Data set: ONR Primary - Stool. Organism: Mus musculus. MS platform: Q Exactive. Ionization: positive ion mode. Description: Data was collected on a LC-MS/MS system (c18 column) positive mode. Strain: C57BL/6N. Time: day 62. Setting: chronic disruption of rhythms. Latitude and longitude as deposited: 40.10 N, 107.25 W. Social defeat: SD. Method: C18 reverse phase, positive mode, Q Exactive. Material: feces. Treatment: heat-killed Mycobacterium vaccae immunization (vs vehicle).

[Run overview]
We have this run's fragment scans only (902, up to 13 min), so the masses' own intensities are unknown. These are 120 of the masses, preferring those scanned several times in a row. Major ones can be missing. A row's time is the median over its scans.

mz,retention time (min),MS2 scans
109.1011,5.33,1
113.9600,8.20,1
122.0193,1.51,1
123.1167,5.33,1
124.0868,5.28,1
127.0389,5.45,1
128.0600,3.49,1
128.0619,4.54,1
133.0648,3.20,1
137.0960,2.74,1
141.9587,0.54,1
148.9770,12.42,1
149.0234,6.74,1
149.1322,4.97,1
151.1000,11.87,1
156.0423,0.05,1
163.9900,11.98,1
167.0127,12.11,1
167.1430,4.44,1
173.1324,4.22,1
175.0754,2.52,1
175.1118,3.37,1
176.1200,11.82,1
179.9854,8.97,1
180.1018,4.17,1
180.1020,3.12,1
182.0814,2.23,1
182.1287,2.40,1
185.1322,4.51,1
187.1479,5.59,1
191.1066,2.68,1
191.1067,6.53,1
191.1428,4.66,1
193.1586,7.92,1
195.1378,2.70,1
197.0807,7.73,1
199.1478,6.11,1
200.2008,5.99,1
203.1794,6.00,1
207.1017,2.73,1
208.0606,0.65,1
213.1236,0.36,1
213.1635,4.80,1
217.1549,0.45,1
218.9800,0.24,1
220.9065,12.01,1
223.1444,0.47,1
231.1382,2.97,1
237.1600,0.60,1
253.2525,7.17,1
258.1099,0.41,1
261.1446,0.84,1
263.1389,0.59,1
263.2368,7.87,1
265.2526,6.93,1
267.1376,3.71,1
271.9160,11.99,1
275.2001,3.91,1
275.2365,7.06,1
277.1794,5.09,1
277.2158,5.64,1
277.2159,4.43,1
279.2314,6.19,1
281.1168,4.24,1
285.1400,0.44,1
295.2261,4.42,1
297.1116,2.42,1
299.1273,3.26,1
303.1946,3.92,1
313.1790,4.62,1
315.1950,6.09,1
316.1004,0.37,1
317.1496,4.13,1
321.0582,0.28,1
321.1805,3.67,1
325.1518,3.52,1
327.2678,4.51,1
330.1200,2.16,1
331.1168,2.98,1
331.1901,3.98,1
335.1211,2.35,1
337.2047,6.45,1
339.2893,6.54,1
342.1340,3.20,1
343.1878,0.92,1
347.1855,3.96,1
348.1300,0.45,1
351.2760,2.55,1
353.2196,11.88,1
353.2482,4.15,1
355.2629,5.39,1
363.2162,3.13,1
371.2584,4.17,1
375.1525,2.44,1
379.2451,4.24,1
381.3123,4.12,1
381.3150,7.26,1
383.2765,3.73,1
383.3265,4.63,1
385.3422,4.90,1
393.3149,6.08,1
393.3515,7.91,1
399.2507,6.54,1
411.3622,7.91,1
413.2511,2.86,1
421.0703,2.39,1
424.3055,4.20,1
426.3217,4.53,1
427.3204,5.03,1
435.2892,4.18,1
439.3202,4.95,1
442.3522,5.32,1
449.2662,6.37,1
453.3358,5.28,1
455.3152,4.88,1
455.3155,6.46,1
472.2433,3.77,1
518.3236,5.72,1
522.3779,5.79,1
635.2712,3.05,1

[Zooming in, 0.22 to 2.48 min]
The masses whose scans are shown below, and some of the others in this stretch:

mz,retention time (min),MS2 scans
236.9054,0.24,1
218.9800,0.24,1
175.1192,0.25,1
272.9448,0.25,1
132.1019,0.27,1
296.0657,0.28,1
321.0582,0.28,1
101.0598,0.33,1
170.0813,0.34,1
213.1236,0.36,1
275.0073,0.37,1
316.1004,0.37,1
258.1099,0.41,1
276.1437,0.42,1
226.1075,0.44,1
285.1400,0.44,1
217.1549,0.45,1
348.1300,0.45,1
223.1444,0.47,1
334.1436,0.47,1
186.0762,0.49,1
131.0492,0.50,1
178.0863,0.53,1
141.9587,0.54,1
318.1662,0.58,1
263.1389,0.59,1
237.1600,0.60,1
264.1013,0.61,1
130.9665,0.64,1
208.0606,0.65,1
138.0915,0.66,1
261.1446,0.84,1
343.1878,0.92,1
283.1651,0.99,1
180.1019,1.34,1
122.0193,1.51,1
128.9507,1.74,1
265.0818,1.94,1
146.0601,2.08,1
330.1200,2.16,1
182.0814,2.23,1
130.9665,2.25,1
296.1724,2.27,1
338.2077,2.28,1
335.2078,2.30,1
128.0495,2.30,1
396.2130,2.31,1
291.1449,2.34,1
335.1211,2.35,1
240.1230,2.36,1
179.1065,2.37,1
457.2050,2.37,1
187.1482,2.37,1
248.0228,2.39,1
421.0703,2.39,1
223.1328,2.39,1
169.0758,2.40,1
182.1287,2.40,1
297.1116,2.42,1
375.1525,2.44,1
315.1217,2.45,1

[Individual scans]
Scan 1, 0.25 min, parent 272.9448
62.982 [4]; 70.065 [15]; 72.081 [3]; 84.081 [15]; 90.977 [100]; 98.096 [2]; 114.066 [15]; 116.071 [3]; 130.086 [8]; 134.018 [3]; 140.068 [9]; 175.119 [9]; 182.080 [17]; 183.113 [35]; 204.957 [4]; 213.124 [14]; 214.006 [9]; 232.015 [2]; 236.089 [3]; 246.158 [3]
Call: Fragments with one fitting formula: 70.065 C4H8N+. Possible markers: 70.065 (proline immonium).

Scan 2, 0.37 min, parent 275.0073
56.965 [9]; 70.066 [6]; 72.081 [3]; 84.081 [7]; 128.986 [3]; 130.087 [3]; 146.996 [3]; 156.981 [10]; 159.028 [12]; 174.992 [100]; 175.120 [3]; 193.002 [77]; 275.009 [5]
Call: Reads as metal adduct ion.

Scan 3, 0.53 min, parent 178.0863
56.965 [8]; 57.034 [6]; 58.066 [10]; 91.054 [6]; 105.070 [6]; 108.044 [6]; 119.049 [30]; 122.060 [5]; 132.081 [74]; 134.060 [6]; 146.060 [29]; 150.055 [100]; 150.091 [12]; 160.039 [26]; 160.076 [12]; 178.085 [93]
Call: C10H12NO2+; most likely C10H11NO2 as [M+H]+. No structure assigned.
Ranked candidates for C10H11NO2 [M+H]+:
2-(1H-indol-3-yl)ethane-1,1-diol, OC(O)Cc1c[nH]c2ccccc12: 6%
3-(methoxymethyl)-1H-indol-5-ol, COCc1c[nH]c2ccc(O)cc12: 4%
something else: 90%

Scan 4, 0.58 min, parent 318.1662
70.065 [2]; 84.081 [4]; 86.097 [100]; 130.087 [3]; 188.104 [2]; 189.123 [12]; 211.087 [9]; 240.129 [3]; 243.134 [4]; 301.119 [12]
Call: C13H24N3O6+; most likely C13H23N3O6 as [M+H]+. No structure assigned.
Ranked candidates for C13H23N3O6 [M+H]+:
gamma-Glu-Leu-Gly, CC(C)CC(NC(=O)CCC(N)C(=O)O)C(=O)NCC(=O)O: 17%
something else: 83%

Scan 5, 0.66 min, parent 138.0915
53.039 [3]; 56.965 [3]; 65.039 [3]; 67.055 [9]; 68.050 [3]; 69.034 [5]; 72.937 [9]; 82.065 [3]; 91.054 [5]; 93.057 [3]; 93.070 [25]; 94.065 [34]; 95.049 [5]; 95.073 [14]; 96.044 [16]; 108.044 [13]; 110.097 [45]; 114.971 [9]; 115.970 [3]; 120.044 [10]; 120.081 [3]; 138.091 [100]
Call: Ion formula C8H12NO+; adduct and structure open.

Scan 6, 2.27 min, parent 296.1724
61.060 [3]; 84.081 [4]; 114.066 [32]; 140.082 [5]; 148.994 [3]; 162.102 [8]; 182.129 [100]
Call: Fragments with one fitting formula: 162.102 C9H12N3+, 140.082 C6H10N3O+, 114.066 C4H8N3O+. Candidate ion formulas, none certain: C13H22N5O3+, score 0.11.

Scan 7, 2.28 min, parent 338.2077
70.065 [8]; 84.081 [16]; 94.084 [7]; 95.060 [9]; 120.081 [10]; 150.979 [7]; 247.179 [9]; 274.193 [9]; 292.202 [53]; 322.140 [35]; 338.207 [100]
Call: Losses from the precursor: CH2O2 to 292.202, CH2O2 + H2O to 274.193. Best ion formula, uncertain: C17H28N3O4+. This scan alone may not settle the call.

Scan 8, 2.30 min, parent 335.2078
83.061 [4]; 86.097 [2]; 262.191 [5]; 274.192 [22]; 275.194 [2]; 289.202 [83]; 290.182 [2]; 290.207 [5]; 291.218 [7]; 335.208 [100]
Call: Losses from the precursor: CH2O2 to 289.202. Candidate ion formulas, none certain: C17H27N4O3+, score 0.90. The first would be C17H26N4O3 as [M+H]+.

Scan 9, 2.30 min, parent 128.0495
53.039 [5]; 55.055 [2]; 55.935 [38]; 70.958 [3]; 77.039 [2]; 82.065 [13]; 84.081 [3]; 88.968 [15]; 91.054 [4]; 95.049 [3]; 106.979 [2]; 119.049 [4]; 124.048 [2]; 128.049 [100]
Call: Ion formula C9H6N+; adduct and structure open. This ion alone may not settle the call.

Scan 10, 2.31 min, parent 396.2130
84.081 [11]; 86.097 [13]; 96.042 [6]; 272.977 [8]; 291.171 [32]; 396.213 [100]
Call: C19H30N3O6+; most likely C19H29N3O6 as [M+H]+. No structure assigned. Class: Polypeptides. This scan alone may not settle the call.
Ranked candidates for C19H29N3O6 [M+H]+:
Thr-Leu-Tyr, CC(C)CC(NC(=O)C(N)C(C)O)C(=O)NC(Cc1ccc(O)cc1)C(=O)O: 22%
Thr-Ile-Tyr, CCC(C)C(NC(=O)C(N)C(C)O)C(=O)NC(Cc1ccc(O)cc1)C(=O)O: 9%
something else: 69%

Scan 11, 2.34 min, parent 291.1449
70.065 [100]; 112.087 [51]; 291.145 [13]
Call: Best ion formula, uncertain: C14H19N4O3+. This scan alone may not settle the call.

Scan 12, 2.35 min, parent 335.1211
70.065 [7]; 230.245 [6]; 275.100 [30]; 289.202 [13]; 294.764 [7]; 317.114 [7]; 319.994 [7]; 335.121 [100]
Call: Losses from the precursor: C2H4O2 to 275.100. Best ion formula, uncertain: C14H20N2NaO6+. This ion alone may not settle the call.

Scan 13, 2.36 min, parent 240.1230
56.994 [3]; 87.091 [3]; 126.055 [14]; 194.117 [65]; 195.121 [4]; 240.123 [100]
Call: Losses from the precursor: CH2O2 to 194.117. Fragments: 194.117 C11H16NO2+, 126.055 C6H8NO2+. C12H18NO4+; most likely C12H17NO4 as [M+H]+. No structure assigned. Class: Carboxylic acids and derivatives.
Ranked candidates for C12H17NO4 [M+H]+:
CCC(C(=O)O)N1C(=O)C2CCCCC2C1=O: 11%
something else: 89%

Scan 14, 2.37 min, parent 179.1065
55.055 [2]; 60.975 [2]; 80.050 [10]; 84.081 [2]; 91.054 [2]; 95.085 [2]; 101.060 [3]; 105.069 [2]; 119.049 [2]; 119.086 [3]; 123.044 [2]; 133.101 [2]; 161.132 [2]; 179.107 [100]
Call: Losses from the precursor: CH2O2 to 133.101, C4H8 to 123.044, C2H4O2 to 119.086, C6H6 to 101.060. Fragments with one fitting formula: 119.086 C9H11+, 105.069 C8H9+, 101.060 C5H9O2+, 91.054 C7H7+, 55.055 C4H7+. Possible markers: 91.054 (benzyl or tropylium).

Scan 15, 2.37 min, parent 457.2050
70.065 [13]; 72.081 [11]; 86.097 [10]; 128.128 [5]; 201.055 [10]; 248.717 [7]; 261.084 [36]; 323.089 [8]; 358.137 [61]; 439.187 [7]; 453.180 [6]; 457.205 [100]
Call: C21H30N4NaO6+; most likely C21H30N4O6 as [M+Na]+. No structure assigned. Class: Polypeptides.

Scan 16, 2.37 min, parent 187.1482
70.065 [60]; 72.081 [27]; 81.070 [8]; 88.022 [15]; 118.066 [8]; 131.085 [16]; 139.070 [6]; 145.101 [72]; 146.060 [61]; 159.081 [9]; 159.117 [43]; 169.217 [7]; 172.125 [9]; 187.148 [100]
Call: Losses from the precursor: C2H4 to 159.117, C3H6 to 145.101, C4H8 to 131.085. Fragments with one fitting formula: 159.117 C12H15+, 145.101 C11H13+, 131.085 C10H11+, 81.070 C6H9+.

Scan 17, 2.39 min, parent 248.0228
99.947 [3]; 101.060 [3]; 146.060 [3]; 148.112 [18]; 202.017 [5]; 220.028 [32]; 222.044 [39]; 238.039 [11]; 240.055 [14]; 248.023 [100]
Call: Reads as calcium adduct ion (CaC10H10NO4+).

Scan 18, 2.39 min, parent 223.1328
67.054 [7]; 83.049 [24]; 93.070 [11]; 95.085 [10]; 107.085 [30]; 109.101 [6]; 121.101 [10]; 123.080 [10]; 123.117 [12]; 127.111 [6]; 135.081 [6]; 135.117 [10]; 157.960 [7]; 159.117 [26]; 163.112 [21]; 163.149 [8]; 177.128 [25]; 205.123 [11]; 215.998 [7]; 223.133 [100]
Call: Ion formula C13H19O3+; adduct and structure open.

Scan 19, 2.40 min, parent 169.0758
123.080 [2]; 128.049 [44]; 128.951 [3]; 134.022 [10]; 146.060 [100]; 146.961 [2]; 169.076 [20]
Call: Reads as calcium adduct ion (CaC5H13N4+).

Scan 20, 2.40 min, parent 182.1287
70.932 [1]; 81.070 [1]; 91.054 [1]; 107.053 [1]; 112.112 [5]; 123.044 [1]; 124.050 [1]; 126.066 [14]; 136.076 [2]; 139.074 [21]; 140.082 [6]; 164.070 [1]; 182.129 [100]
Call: Losses from the precursor: C3H6 to 140.082, C4H8 to 126.066. C9H16N3O+; most likely C9H15N3O as [M+H]+. No structure assigned.

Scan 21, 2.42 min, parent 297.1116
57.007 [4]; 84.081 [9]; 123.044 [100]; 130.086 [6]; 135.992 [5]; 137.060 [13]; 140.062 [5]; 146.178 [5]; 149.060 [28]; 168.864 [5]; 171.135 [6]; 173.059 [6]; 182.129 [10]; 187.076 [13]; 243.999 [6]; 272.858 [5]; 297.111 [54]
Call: Ion formula C18H17O4+; adduct and structure open. This scan alone may not settle the call.

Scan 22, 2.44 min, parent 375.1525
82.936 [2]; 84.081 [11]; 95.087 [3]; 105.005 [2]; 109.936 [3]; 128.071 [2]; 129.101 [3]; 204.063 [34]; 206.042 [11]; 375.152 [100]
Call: Best ion formula, uncertain: C17H24N2NaO6+. This scan alone may not settle the call.

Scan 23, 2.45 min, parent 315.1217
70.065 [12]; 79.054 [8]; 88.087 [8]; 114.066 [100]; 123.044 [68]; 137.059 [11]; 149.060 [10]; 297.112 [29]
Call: Losses from the precursor: H2O to 297.112. Fragments with one fitting formula: 123.044 C7H7O2+, 114.066 C4H8N3O+, 88.087 C3H10N3+, 79.054 C6H7+, 70.065 C4H8N+. Candidate ion formulas, none certain: C13H20ClN4O3+, score 0.20.

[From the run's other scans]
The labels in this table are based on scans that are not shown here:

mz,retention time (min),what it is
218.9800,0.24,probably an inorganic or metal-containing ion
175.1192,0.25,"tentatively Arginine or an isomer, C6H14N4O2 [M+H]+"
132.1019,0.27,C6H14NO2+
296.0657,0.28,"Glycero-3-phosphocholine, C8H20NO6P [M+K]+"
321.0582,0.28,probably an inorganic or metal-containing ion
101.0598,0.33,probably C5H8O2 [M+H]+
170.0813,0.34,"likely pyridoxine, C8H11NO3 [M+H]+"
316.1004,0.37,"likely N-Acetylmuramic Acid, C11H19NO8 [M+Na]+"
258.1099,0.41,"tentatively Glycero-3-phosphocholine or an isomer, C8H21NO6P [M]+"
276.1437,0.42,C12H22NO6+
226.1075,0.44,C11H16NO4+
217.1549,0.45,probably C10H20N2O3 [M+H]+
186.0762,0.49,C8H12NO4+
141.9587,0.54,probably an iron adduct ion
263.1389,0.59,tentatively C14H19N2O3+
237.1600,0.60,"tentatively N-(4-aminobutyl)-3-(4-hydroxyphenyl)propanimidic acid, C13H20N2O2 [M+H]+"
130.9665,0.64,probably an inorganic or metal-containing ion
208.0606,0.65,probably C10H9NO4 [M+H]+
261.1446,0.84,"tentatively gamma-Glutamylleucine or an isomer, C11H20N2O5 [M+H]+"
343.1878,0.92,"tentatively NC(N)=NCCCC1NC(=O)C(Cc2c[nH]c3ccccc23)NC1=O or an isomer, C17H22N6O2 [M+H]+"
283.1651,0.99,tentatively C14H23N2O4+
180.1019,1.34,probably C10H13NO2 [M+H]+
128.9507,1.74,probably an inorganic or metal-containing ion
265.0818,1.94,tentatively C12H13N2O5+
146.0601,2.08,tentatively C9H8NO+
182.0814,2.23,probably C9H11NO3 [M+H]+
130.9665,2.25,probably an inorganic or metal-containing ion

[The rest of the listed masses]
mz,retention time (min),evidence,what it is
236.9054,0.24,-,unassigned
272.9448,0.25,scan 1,unassigned
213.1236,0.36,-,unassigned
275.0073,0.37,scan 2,probably a metal adduct ion
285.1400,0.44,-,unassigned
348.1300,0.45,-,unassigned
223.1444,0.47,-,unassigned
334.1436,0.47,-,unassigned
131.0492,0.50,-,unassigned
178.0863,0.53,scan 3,probably C10H11NO2 [M+H]+
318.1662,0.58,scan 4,probably C13H23N3O6 [M+H]+
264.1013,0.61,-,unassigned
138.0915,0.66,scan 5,C8H12NO+
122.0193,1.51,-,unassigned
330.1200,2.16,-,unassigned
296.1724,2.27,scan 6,unassigned
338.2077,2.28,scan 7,tentatively C17H28N3O4+
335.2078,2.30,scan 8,unassigned
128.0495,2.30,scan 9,probably C9H6N+
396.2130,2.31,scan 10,probably C19H29N3O6 [M+H]+
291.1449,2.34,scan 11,tentatively C14H19N4O3+
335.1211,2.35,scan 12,tentatively C14H20N2NaO6+
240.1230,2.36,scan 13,probably C12H17NO4 [M+H]+
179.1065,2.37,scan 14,unassigned
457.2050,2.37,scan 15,probably C21H30N4O6 [M+Na]+
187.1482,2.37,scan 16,unassigned
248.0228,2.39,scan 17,probably a calcium adduct ion
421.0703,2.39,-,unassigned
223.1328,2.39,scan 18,C13H19O3+
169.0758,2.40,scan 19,probably a calcium adduct ion
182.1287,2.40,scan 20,probably C9H15N3O [M+H]+
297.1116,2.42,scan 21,probably C18H17O4+
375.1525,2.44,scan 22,tentatively C17H24N2NaO6+
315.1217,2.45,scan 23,unassigned